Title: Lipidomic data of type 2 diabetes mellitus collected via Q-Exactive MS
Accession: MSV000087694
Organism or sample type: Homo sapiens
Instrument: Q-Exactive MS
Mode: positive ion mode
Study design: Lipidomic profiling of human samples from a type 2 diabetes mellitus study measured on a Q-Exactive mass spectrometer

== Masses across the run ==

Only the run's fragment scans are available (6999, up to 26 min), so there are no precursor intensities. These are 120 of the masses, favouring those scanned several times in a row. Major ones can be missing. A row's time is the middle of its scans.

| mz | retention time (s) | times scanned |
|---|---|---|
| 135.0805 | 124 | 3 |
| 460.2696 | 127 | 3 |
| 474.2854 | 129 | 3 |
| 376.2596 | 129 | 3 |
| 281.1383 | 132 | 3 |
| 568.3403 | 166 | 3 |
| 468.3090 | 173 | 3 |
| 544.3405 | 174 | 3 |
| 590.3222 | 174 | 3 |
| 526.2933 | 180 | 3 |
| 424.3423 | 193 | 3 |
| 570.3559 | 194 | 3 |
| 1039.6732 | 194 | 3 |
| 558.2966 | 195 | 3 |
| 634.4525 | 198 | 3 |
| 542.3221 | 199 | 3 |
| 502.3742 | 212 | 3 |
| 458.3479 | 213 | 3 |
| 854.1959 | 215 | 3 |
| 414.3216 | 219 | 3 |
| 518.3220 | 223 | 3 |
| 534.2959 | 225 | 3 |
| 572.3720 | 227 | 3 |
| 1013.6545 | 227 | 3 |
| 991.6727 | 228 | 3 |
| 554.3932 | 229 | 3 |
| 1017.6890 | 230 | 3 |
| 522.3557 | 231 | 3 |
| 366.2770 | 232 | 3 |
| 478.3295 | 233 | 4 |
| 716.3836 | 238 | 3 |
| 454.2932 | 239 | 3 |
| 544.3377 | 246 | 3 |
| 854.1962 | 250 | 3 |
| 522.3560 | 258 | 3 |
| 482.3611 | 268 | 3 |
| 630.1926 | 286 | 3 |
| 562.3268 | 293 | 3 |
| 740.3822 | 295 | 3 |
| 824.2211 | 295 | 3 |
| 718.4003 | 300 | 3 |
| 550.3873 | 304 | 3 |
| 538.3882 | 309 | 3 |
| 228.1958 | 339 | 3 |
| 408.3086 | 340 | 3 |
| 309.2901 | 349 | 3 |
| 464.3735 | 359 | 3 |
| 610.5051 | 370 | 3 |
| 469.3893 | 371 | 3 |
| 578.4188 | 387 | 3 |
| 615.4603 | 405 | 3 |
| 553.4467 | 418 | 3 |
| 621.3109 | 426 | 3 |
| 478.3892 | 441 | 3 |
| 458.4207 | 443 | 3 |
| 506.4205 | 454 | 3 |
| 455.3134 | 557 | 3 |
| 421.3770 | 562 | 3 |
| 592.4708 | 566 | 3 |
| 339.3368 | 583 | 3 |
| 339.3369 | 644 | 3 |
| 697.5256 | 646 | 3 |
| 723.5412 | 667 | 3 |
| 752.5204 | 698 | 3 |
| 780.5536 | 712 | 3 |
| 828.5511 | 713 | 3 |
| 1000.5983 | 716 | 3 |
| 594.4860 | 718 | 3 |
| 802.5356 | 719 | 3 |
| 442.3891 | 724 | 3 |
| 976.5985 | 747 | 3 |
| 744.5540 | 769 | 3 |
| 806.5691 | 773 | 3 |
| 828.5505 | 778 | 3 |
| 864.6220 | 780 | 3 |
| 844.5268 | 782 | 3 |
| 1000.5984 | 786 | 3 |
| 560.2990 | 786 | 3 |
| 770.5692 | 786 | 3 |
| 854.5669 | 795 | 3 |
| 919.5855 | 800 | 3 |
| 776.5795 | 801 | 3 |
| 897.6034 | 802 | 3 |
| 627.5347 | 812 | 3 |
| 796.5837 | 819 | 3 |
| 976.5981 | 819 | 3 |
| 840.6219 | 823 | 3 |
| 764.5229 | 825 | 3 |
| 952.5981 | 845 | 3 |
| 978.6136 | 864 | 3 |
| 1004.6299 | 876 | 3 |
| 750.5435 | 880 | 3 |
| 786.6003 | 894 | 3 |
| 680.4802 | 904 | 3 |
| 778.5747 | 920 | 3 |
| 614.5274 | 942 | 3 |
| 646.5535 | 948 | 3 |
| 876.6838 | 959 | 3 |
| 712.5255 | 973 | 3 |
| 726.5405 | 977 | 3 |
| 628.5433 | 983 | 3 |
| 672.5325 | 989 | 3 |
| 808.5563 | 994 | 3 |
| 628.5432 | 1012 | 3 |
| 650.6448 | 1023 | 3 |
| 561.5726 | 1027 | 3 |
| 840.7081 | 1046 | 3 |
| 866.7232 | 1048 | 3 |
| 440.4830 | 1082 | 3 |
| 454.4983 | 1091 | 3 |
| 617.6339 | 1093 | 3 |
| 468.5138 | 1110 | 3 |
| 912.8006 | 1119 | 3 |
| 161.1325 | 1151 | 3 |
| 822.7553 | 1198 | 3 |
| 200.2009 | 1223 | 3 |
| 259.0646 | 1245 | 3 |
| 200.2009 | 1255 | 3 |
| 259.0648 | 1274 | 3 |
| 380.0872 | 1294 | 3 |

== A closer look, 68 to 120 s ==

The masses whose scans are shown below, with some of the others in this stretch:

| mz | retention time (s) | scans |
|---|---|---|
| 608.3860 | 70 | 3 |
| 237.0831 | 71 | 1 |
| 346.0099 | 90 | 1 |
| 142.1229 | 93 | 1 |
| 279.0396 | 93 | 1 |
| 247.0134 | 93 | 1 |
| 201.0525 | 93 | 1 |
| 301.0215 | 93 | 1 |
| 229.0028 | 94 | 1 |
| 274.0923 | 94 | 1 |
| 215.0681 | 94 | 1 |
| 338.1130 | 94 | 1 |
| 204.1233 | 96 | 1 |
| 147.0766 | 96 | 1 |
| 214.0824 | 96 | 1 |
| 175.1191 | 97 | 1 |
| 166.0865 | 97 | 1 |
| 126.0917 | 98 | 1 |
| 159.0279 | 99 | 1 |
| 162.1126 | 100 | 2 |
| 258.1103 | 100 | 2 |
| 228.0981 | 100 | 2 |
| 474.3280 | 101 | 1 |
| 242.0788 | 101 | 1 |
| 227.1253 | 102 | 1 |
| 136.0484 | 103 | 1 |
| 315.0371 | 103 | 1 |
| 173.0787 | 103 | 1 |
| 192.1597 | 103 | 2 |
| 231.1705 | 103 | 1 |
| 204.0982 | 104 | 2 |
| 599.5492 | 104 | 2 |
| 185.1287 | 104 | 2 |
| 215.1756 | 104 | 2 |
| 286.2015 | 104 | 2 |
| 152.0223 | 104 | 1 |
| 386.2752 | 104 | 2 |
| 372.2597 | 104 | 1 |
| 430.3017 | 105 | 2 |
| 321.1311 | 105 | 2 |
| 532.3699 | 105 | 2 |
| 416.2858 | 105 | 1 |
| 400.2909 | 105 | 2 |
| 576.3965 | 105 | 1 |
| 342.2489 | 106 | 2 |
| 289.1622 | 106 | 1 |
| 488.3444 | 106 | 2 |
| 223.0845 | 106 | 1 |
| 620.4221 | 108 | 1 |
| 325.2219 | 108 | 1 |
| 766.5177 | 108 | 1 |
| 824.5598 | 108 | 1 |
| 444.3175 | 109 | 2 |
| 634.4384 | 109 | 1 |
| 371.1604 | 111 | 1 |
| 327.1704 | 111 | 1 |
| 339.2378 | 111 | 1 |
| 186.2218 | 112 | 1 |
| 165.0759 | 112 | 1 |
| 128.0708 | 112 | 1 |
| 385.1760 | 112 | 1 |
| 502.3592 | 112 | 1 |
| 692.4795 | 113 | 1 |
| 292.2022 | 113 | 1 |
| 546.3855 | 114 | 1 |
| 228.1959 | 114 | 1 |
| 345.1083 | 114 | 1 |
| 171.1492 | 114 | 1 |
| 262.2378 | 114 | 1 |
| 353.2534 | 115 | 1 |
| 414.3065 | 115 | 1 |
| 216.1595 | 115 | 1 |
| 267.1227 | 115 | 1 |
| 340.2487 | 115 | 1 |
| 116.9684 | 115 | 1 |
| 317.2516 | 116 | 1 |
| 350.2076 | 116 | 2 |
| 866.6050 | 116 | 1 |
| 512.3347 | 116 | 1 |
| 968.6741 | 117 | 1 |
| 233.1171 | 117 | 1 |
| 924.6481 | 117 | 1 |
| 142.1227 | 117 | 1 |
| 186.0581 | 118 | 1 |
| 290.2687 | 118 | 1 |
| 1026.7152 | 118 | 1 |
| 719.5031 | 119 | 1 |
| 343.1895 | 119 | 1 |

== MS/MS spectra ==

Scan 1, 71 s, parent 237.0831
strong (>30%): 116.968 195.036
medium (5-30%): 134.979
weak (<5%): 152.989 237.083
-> Reads as inorganic or metal-containing ion.

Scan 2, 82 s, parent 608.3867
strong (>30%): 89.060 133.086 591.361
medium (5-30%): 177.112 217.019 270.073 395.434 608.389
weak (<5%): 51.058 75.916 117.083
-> [M+NH4]+ of C26H54O14; probably HO-PEG13-OH, OCCOCCOCCOCCOCCOCCOCCOCCOCCOCCOCCOCCOCCO or a near isomer.
Chance of each structure for C26H54O14 [M+NH4]+:
  HO-PEG13-OH, OCCOCCOCCOCCOCCOCCOCCOCCOCCOCCOCCOCCOCCO: 0.38
  none of these: 0.62
Annotated peaks:
  89.060: C4H9O2+
  133.086: C6H13O3+
  177.112: C8H17O4+
  591.361: C26H55O14+ (loss of NH3)
  608.389: C26H58NO14+ (precursor)

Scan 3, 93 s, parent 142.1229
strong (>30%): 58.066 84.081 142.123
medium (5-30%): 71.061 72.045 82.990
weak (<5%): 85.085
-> C8H16NO+; most likely C8H15NO as [M+H]+. No structure assigned.
Annotated peaks:
  58.066: C3H8N+ (loss of C5H8O)
  72.045: C3H6NO+ (loss of C5H10)
  84.081: C5H10N+ (loss of C3H6O)
  142.123: C8H16NO+ (precursor)

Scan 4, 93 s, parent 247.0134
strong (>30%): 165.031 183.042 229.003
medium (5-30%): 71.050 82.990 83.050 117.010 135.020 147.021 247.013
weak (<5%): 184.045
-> C5H13O7P2+; most likely C5H12O7P2 as [M+H]+. No structure assigned.
Annotated peaks:
  71.050: C4H7O+ (loss of CH6O6P2)
  82.990: H4O3P+ (loss of C5H9O4P)
  83.050: C5H7O+
  135.020: C4H8O3P+ (loss of CH5O4P)
  147.021: C5H8O3P+
  165.031: C5H10O4P+ (loss of H3O3P)
  229.003: C5H11O6P2+ (loss of H2O)
  247.013: C5H13O7P2+ (precursor)

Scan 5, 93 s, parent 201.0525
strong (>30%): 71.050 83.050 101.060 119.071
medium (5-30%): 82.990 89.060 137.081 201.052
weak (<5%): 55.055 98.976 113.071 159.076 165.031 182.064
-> [M+H]+ of C5H13O6P, probably OCC(CO)(CO)COP(O)O.
Chance of each structure for C5H13O6P [M+H]+:
  OCC(CO)(CO)COP(O)O: 0.72
  none of these: 0.28
Annotated peaks:
  71.050: C4H7O+
  82.990: H4O3P+ (loss of C5H10O3)
  83.050: C5H7O+
  89.060: C4H9O2+ (loss of CH5O4P)
  101.060: C5H9O2+
  119.071: C5H11O3+ (piece *CC(CO)(CO)CO)
  201.052: C5H14O6P+ (precursor)

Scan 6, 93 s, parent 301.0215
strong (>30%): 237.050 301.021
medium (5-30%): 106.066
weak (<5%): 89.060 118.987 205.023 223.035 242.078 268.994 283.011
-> C6H16NaO8P2+; most likely C6H16O8P2 as [M+Na]+. No structure assigned.

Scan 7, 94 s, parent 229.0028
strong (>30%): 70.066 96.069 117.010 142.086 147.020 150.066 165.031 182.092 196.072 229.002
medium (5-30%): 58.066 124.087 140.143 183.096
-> Unknown.

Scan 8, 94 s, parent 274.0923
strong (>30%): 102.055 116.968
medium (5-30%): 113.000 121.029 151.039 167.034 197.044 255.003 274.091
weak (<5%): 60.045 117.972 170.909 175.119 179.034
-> Ion formula probably C11H16NO7+. This spectrum alone may not be enough to confirm it.

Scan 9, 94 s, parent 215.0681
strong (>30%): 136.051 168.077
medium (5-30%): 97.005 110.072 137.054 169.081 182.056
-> Ion formula probably C6H16O6P+. This spectrum alone may not be enough to confirm it. Much of the strong signal is not assigned to this ion.

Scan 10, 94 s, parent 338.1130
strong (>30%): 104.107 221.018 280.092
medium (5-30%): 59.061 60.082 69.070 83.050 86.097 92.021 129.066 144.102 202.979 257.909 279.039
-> Tentative formulas, best first: C16H18F2N3OS+ 0.72. Top candidate: [M+H]+ of C16H17F2N3OS. Under C16H18F2N3OS+: assigned product ions: 280.092 C13H15FN3OS+, 221.018 C10H6FN2OS+, 104.107 C5H14NO+, 86.097 C5H12N+, 83.050 C5H7O+, 69.070 C5H9+, 60.082 C3H10N+, 59.061 C2H7N2+.

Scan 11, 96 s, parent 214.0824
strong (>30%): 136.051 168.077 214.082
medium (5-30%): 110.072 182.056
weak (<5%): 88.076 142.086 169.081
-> [M+H]+ of C8H11N3O4, probably 3-(1H-imidazol-5-yl)-2-(methoxycarbonylamino)propanoic acid, COC(=O)NC(Cc1cnc[nH]1)C(=O)O.
Chance of each structure for C8H11N3O4 [M+H]+:
  3-(1H-imidazol-5-yl)-2-(methoxycarbonylamino)propanoic acid, COC(=O)NC(Cc1cnc[nH]1)C(=O)O: 0.75
  none of these: 0.25
Annotated peaks:
  110.072: C5H8N3+ histidine immonium
  136.051: C6H6N3O+ (loss of C2H6O3)
  168.077: C7H10N3O2+ (loss of CH2O2)
  182.056: C7H8N3O3+ (loss of CH4O)
  214.082: C8H12N3O4+ (precursor)

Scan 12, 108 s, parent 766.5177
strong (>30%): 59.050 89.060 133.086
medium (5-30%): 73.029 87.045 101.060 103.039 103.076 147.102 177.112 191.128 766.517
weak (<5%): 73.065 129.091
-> C35H76NO16+; most likely C35H72O16 as [M+NH4]+. No structure assigned. Likely class: Organooxygen compounds.
Annotated peaks:
  59.050: C3H7O+
  73.029: C3H5O2+
  73.065: C4H9O+
  87.045: C4H7O2+
  89.060: C4H9O2+
  101.060: C5H9O2+
  103.039: C4H7O3+
  103.076: C5H11O2+
  129.091: C7H13O2+
  133.086: C6H13O3+
  147.102: C7H15O3+
  177.112: C8H17O4+
  191.128: C9H19O4+
  766.517: C35H76NO16+ (precursor)

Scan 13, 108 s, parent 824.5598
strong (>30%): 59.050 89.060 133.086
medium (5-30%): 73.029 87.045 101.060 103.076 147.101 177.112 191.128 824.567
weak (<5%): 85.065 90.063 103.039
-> By mass alone: 133.086 C6H13O3+, 103.076 C5H11O2+, 101.060 C5H9O2+, 89.060 C4H9O2+, 87.045 C4H7O2+, 73.029 C3H5O2+. Commonly read as 133.086 (polyethylene glycol unit), 89.060 (polyethylene glycol unit), though other structures fit.

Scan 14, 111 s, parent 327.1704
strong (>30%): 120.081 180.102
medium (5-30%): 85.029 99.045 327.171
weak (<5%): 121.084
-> [M+H]+ of C19H22N2O3; probably COC(=O)C(Cc1ccccc1)NC(=O)C(N)Cc1ccccc1 or a near isomer. Likely class: Carboxylic acids and derivatives.
Annotated peaks:
  85.029: C4H5O2+
  99.045: C5H7O2+
  120.081: C8H10N+
  180.102: C10H14NO2+ (loss of C9H9NO)
  327.171: C19H23N2O3+ (precursor)

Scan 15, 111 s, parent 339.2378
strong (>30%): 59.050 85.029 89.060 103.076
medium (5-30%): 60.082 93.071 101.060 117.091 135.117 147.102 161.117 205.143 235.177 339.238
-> C16H35O7+; most likely C16H34O7 as [M+H]+. No structure assigned.
Annotated peaks:
  59.050: C3H7O+
  85.029: C4H5O2+
  89.060: C4H9O2+
  93.071: C7H9+
  101.060: C5H9O2+
  103.076: C5H11O2+
  117.091: C6H13O2+
  135.117: C10H15+
  147.102: C7H15O3+ (loss of C9H20O4)
  161.117: C8H17O3+ (loss of C8H18O4)
  205.143: C10H21O4+ (loss of C6H14O3)
  339.238: C16H35O7+ (precursor)

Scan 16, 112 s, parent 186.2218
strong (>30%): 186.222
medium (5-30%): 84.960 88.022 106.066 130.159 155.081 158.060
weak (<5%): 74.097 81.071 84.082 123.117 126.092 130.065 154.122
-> Composition C12H28N+; not identified further. A better scan would help confirm this.

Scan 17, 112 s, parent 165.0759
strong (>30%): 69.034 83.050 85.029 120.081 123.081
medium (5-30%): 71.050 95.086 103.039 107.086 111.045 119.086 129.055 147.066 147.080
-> Mass differences fit H2O to 147.066, 2 H2O to 129.055, 3 H2O to 111.045. By mass alone: 147.066 C6H11O4+, 103.039 C4H7O3+, 95.086 C7H11+, 71.050 C4H7O+.

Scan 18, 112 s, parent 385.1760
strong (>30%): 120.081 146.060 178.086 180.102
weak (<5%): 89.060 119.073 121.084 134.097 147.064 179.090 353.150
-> Tentatively COC(=O)NC(Cc1ccccc1)C(=O)NC(Cc1ccccc1)C(=O)OC or a related isomer (C21H24N2O5, [M+H]+).
Chance of each structure for C21H24N2O5 [M+H]+:
  COC(=O)NC(Cc1ccccc1)C(=O)NC(Cc1ccccc1)C(=O)OC: 0.33
  COC(=O)C(Cc1ccccc1)NC(=O)NC(Cc1ccccc1)C(=O)OC: 0.04
  none of these: 0.63
Annotated peaks:
  120.081: C8H10N+
  146.060: C9H8NO+
  178.086: C10H12NO2+
  180.102: C10H14NO2+

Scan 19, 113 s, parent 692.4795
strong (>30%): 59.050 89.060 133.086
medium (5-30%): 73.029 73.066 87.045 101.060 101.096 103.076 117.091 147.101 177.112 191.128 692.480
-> C32H70NO14+; most likely C32H66O14 as [M+NH4]+. No structure assigned. Likely class: Organooxygen compounds.
Annotated peaks:
  59.050: C3H7O+
  73.029: C3H5O2+
  73.066: C4H9O+
  87.045: C4H7O2+
  89.060: C4H9O2+
  101.060: C5H9O2+
  101.096: C6H13O+
  103.076: C5H11O2+
  117.091: C6H13O2+
  133.086: C6H13O3+
  147.101: C7H15O3+
  177.112: C8H17O4+
  191.128: C9H19O4+
  692.480: C32H70NO14+ (precursor)

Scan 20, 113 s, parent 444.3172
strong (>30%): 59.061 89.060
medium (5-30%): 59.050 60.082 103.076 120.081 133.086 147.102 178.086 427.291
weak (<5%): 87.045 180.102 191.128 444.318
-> C20H46NO9+; most likely C20H42O9 as [M+NH4]+. No structure assigned. A better scan would help confirm this.
Annotated peaks:
  59.050: C3H7O+
  87.045: C4H7O2+
  89.060: C4H9O2+
  103.076: C5H11O2+
  133.086: C6H13O3+
  147.102: C7H15O3+
  178.086: C10H12NO2+
  180.102: C10H14NO2+
  191.128: C9H19O4+
  427.291: C20H43O9+ (loss of NH3)
  444.318: C20H46NO9+ (precursor)

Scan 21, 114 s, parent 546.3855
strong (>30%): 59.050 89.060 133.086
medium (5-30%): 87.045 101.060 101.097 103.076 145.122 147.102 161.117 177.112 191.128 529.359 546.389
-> Ion formula probably C25H56NO11+. Likely class: Organooxygen compounds.
Chance of each structure for C25H52O11 [M+NH4]+:
  CCCCOCCOCCOCCOCCOCCOCCOCCOCCOCCOCCOC: 0.24
  none of these: 0.76
Annotated peaks:
  59.050: C3H7O+
  87.045: C4H7O2+
  89.060: C4H9O2+
  101.060: C5H9O2+
  101.097: C6H13O+
  103.076: C5H11O2+
  133.086: C6H13O3+
  145.122: C8H17O2+
  147.102: C7H15O3+
  161.117: C8H17O3+
  177.112: C8H17O4+
  191.128: C9H19O4+
  529.359: C25H53O11+ (loss of NH3)
  546.389: C25H56NO11+ (precursor)

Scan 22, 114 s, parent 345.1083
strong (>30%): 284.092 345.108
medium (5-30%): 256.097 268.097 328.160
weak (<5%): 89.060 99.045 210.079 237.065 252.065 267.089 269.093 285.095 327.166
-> Tentatively Dehydronifedipine, COC(=O)c1c(C)nc(C)c(C(=O)OC)c1-c1ccccc1[N+](=O)[O-] (C17H16N2O6, [M+H]+).
Chance of each structure for C17H16N2O6 [M+H]+:
  Dehydronifedipine, COC(=O)c1c(C)nc(C)c(C(=O)OC)c1-c1ccccc1[N+](=O)[O-]: 0.52
  COC(=O)c1c(C)nc(C)c(C(=O)OC)c1-c1cccc([N+](=O)[O-])c1: 0.07
  none of these: 0.41
Annotated peaks:
  99.045: C5H7O2+
  256.097: C15H14NO3+ (loss of C2H3NO3)
  267.089: C16H13NO3+•
  269.093: C15H13N2O3+ (loss of C2H4O3)
  284.092: C16H14NO4+ (loss of CH3NO2)
  345.108: C17H17N2O6+ (precursor)

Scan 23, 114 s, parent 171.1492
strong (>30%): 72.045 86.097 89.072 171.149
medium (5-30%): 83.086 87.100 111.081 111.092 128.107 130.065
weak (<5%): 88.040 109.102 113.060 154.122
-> C9H19N2O+; most likely C9H18N2O as [M+H]+. No structure assigned.
Annotated peaks:
  72.045: C3H6NO+ (loss of C6H13N)
  83.086: C6H11+ (loss of C3H8N2O)
  86.097: C5H12N+ (loss of C4H7NO)
  89.072: C3H9N2O+ (loss of C6H10)
  109.102: C8H13+ (loss of CH6N2O)
  111.081: C7H11O+ (loss of C2H8N2)
  111.092: C6H11N2+ (loss of C3H8O)
  128.107: C7H14NO+ (loss of C2H5N)
  154.122: C9H16NO+ (loss of NH3)
  171.149: C9H19N2O+ (precursor)

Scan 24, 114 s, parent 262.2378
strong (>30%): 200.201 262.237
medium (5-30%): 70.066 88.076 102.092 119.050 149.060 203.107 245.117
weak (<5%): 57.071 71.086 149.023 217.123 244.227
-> Tentatively 2-[2-(2-hydroxyethoxy)ethyl-octylamino]ethanol, CCCCCCCCN(CCO)CCOCCO (C14H31NO3, [M+H]+).
Chance of each structure for C14H31NO3 [M+H]+:
  2-[2-(2-hydroxyethoxy)ethyl-octylamino]ethanol, CCCCCCCCN(CCO)CCOCCO: 0.63
  none of these: 0.37
Annotated peaks:
  57.071: C4H9+
  70.066: C4H8N+
  71.086: C5H11+ (loss of C9H21NO3)
  88.076: C4H10NO+ (loss of C10H22O2)
  102.092: C5H12NO+ (loss of C9H20O2)
  200.201: C12H26NO+ (loss of C2H6O2)
  262.237: C14H32NO3+ (precursor)

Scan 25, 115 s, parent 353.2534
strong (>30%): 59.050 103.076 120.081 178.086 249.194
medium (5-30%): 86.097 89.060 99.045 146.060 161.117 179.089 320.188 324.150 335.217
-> By mass alone: 120.081 C8H10N+, 103.076 C5H11O2+, 99.045 C5H7O2+, 89.060 C4H9O2+, 86.097 C5H12N+. Commonly read as 120.081 (phenylalanine immonium), though other structures fit.

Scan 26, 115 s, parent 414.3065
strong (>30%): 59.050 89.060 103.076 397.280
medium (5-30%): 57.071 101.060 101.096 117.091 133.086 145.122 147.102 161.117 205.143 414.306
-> C19H44NO8+; most likely C19H40O8 as [M+NH4]+. No structure assigned. Likely class: Organooxygen compounds.
Chance of each structure for C19H40O8 [M+NH4]+:
  CCCCOCCOCCOCCOCCOCCOCCOCCOC: 0.23
  none of these: 0.77
Annotated peaks:
  57.071: C4H9+
  59.050: C3H7O+
  89.060: C4H9O2+
  101.060: C5H9O2+
  101.096: C6H13O+
  103.076: C5H11O2+
  117.091: C6H13O2+
  133.086: C6H13O3+
  145.122: C8H17O2+
  147.102: C7H15O3+
  161.117: C8H17O3+
  205.143: C10H21O4+
  414.306: C19H44NO8+ (precursor)

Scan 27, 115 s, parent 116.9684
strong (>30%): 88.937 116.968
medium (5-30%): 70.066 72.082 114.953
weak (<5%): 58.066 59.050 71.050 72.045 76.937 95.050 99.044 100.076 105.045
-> Reads as inorganic or metal-containing ion.

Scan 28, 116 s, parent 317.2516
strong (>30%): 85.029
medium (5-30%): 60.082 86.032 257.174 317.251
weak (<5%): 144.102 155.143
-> Composition C17H34NO4+; not identified further. Likely class: Fatty Acyls. The selected precursor is its M+1 isotope peak.

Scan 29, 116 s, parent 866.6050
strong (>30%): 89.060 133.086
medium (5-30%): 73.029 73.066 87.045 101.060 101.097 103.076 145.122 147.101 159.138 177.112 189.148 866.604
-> By mass alone: 145.122 C8H17O2+, 133.086 C6H13O3+, 103.076 C5H11O2+, 101.097 C6H13O+, 101.060 C5H9O2+, 89.060 C4H9O2+, 87.045 C4H7O2+, 73.066 C4H9O+, 73.029 C3H5O2+. Commonly read as 133.086 (polyethylene glycol unit), 89.060 (polyethylene glycol unit), though other structures fit.

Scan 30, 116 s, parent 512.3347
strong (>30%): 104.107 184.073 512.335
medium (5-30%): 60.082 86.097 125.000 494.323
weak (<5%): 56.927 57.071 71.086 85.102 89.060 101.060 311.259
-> Tentatively the lipid LPC 16:0;O (C24H50NO8P, [M+H]+).
Annotated peaks:
  57.071: C4H9+
  60.082: C3H10N+
  71.086: C5H11+
  86.097: C5H12N+
  104.107: C5H14NO+
  125.000: C2H6O4P+
  184.073: C5H15NO4P+
  512.335: C24H51NO8P+ (precursor)

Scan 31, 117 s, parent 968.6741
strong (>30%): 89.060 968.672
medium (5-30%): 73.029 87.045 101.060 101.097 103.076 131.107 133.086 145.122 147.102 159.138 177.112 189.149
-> Ion formula probably C46H98NO19+.
Annotated peaks:
  73.029: C3H5O2+
  87.045: C4H7O2+
  89.060: C4H9O2+
  101.060: C5H9O2+
  101.097: C6H13O+
  103.076: C5H11O2+
  131.107: C7H15O2+
  133.086: C6H13O3+
  145.122: C8H17O2+
  147.102: C7H15O3+
  159.138: C9H19O2+
  189.149: C10H21O3+
  968.672: C46H98NO19+ (precursor)

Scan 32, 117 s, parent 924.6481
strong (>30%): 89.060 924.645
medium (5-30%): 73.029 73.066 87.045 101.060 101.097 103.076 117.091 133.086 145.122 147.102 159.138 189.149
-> Ion formula probably C44H94NO18+.
Annotated peaks:
  73.029: C3H5O2+
  73.066: C4H9O+
  87.045: C4H7O2+
  89.060: C4H9O2+
  101.060: C5H9O2+
  101.097: C6H13O+
  103.076: C5H11O2+
  117.091: C6H13O2+
  133.086: C6H13O3+
  145.122: C8H17O2+
  147.102: C7H15O3+
  159.138: C9H19O2+
  189.149: C10H21O3+
  924.645: C44H94NO18+ (precursor)

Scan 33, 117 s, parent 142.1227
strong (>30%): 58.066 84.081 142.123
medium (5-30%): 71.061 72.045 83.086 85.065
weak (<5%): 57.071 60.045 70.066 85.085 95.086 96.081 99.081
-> C8H16NO+; most likely C8H15NO as [M+H]+. No structure assigned.
Annotated peaks:
  58.066: C3H8N+ (loss of C5H8O)
  72.045: C3H6NO+ (loss of C5H10)
  83.086: C6H11+ (loss of C2H5NO)
  84.081: C5H10N+ (loss of C3H6O)
  85.065: C5H9O+ (loss of C3H7N)
  142.123: C8H16NO+ (precursor)

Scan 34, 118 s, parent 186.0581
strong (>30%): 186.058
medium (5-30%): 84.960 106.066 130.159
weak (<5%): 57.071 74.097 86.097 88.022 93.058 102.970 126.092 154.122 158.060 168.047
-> Ion formula probably C8H12NO2S+.

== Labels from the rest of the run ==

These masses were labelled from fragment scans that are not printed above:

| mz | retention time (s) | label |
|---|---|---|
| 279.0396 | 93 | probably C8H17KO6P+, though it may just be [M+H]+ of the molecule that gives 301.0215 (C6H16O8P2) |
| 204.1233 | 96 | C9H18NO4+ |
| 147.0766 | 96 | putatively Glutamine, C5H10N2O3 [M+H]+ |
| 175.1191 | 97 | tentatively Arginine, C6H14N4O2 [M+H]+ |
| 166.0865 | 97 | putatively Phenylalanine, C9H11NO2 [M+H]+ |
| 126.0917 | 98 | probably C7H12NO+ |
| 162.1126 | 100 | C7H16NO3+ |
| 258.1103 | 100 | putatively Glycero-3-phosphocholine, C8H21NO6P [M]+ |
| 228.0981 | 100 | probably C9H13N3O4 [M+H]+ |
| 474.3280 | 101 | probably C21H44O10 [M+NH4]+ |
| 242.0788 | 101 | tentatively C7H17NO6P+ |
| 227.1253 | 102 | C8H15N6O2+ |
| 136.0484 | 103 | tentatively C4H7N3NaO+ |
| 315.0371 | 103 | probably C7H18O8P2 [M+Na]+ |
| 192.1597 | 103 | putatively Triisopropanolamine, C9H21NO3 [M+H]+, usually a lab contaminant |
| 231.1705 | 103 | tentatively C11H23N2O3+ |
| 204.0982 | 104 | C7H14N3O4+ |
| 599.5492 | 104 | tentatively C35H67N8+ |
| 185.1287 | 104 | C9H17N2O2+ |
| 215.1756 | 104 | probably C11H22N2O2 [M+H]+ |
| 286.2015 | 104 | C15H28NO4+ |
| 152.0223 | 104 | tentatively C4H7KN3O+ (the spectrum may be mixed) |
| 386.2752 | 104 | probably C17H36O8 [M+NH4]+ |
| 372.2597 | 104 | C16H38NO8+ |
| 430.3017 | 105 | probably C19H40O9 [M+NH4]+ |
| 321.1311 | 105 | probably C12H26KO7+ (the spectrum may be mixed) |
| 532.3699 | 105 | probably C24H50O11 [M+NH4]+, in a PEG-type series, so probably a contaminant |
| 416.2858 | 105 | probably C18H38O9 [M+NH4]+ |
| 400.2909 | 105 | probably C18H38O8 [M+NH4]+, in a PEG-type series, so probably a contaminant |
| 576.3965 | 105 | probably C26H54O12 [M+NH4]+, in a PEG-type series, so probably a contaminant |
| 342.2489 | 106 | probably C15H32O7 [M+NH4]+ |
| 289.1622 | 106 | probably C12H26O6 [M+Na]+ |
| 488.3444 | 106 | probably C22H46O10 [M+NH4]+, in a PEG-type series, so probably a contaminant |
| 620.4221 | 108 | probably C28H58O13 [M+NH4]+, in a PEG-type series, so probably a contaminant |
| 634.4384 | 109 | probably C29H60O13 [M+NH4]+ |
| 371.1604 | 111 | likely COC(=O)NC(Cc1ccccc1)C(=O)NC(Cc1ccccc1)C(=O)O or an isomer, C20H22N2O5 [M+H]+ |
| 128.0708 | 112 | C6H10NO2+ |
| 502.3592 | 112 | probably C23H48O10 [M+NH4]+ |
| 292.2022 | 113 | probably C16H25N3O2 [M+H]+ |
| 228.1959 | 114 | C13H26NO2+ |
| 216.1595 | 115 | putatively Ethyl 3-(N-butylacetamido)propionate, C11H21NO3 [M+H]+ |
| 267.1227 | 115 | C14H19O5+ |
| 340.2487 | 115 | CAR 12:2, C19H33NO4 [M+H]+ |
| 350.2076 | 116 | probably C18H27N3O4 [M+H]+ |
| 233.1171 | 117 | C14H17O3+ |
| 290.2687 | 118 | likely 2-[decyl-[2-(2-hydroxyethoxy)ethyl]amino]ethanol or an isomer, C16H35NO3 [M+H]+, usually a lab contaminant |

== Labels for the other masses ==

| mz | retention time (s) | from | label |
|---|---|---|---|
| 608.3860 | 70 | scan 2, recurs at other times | likely HO-PEG13-OH or an isomer, C26H54O14 [M+NH4]+, usually a lab contaminant (perhaps background, or a peak's tail) |
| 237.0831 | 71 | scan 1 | probably an inorganic or metal-containing ion |
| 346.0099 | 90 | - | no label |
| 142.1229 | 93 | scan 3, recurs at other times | probably C8H15NO [M+H]+ (perhaps background, or a peak's tail) |
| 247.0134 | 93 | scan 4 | probably C5H12O7P2 [M+H]+ |
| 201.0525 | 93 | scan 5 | likely OCC(CO)(CO)COP(O)O, C5H13O6P [M+H]+, usually a lab contaminant |
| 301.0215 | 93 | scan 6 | probably C6H16O8P2 [M+Na]+ |
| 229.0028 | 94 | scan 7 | no label |
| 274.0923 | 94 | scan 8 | tentatively C11H16NO7+ |
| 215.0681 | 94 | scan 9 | tentatively C6H16O6P+ (the spectrum may be mixed) |
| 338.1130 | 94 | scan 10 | no label |
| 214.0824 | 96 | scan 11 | likely 3-(1H-imidazol-5-yl)-2-(methoxycarbonylamino)propanoic acid, C8H11N3O4 [M+H]+ |
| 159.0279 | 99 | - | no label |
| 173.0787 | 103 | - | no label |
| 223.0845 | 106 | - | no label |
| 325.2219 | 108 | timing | probably [M+H]+ of the molecule that gives 342.2489 (C15H32O7) |
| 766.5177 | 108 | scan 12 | probably C35H72O16 [M+NH4]+ |
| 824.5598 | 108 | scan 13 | no label |
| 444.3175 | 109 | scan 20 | probably C20H42O9 [M+NH4]+, in a PEG-type series, so probably a contaminant |
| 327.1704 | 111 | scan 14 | likely COC(=O)C(Cc1ccccc1)NC(=O)C(N)Cc1ccccc1 or an isomer, C19H22N2O3 [M+H]+ |
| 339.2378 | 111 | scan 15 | probably C16H34O7 [M+H]+ |
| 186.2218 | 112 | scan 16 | probably C12H28N+ |
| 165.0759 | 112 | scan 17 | no label |
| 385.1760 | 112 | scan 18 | tentatively COC(=O)NC(Cc1ccccc1)C(=O)NC(Cc1ccccc1)C(=O)OC or an isomer, C21H24N2O5 [M+H]+ |
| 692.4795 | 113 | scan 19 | probably C32H66O14 [M+NH4]+ |
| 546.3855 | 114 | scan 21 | tentatively C25H56NO11+ |
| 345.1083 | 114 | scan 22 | tentatively Dehydronifedipine, C17H16N2O6 [M+H]+ |
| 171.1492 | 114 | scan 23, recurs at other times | probably C9H18N2O [M+H]+ (perhaps background, or a peak's tail) |
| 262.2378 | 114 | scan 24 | tentatively 2-[2-(2-hydroxyethoxy)ethyl-octylamino]ethanol, C14H31NO3 [M+H]+, usually a lab contaminant |
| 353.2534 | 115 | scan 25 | no label |
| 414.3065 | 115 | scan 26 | probably C19H40O8 [M+NH4]+ |
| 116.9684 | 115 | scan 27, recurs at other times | probably an inorganic or metal-containing ion (perhaps background, or a peak's tail) |
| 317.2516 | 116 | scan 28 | perhaps an isotope peak of C17H34NO4+ |
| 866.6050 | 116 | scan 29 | no label |
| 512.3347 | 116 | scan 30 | tentatively LPC 16:0;O, C24H50NO8P [M+H]+ |
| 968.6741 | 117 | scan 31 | tentatively C46H98NO19+ |
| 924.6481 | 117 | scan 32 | tentatively C44H94NO18+ |
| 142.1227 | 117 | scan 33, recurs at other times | probably C8H15NO [M+H]+ (perhaps background, or a peak's tail) |
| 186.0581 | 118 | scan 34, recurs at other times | tentatively C8H12NO2S+ (perhaps background, or a peak's tail) |
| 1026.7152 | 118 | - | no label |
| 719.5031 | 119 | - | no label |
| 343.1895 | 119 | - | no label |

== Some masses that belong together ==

- At 106 s, 2 masses probably come from one molecule, C15H32O7: 342.2489 [M+NH4]+ and 325.2219 [M+H]+.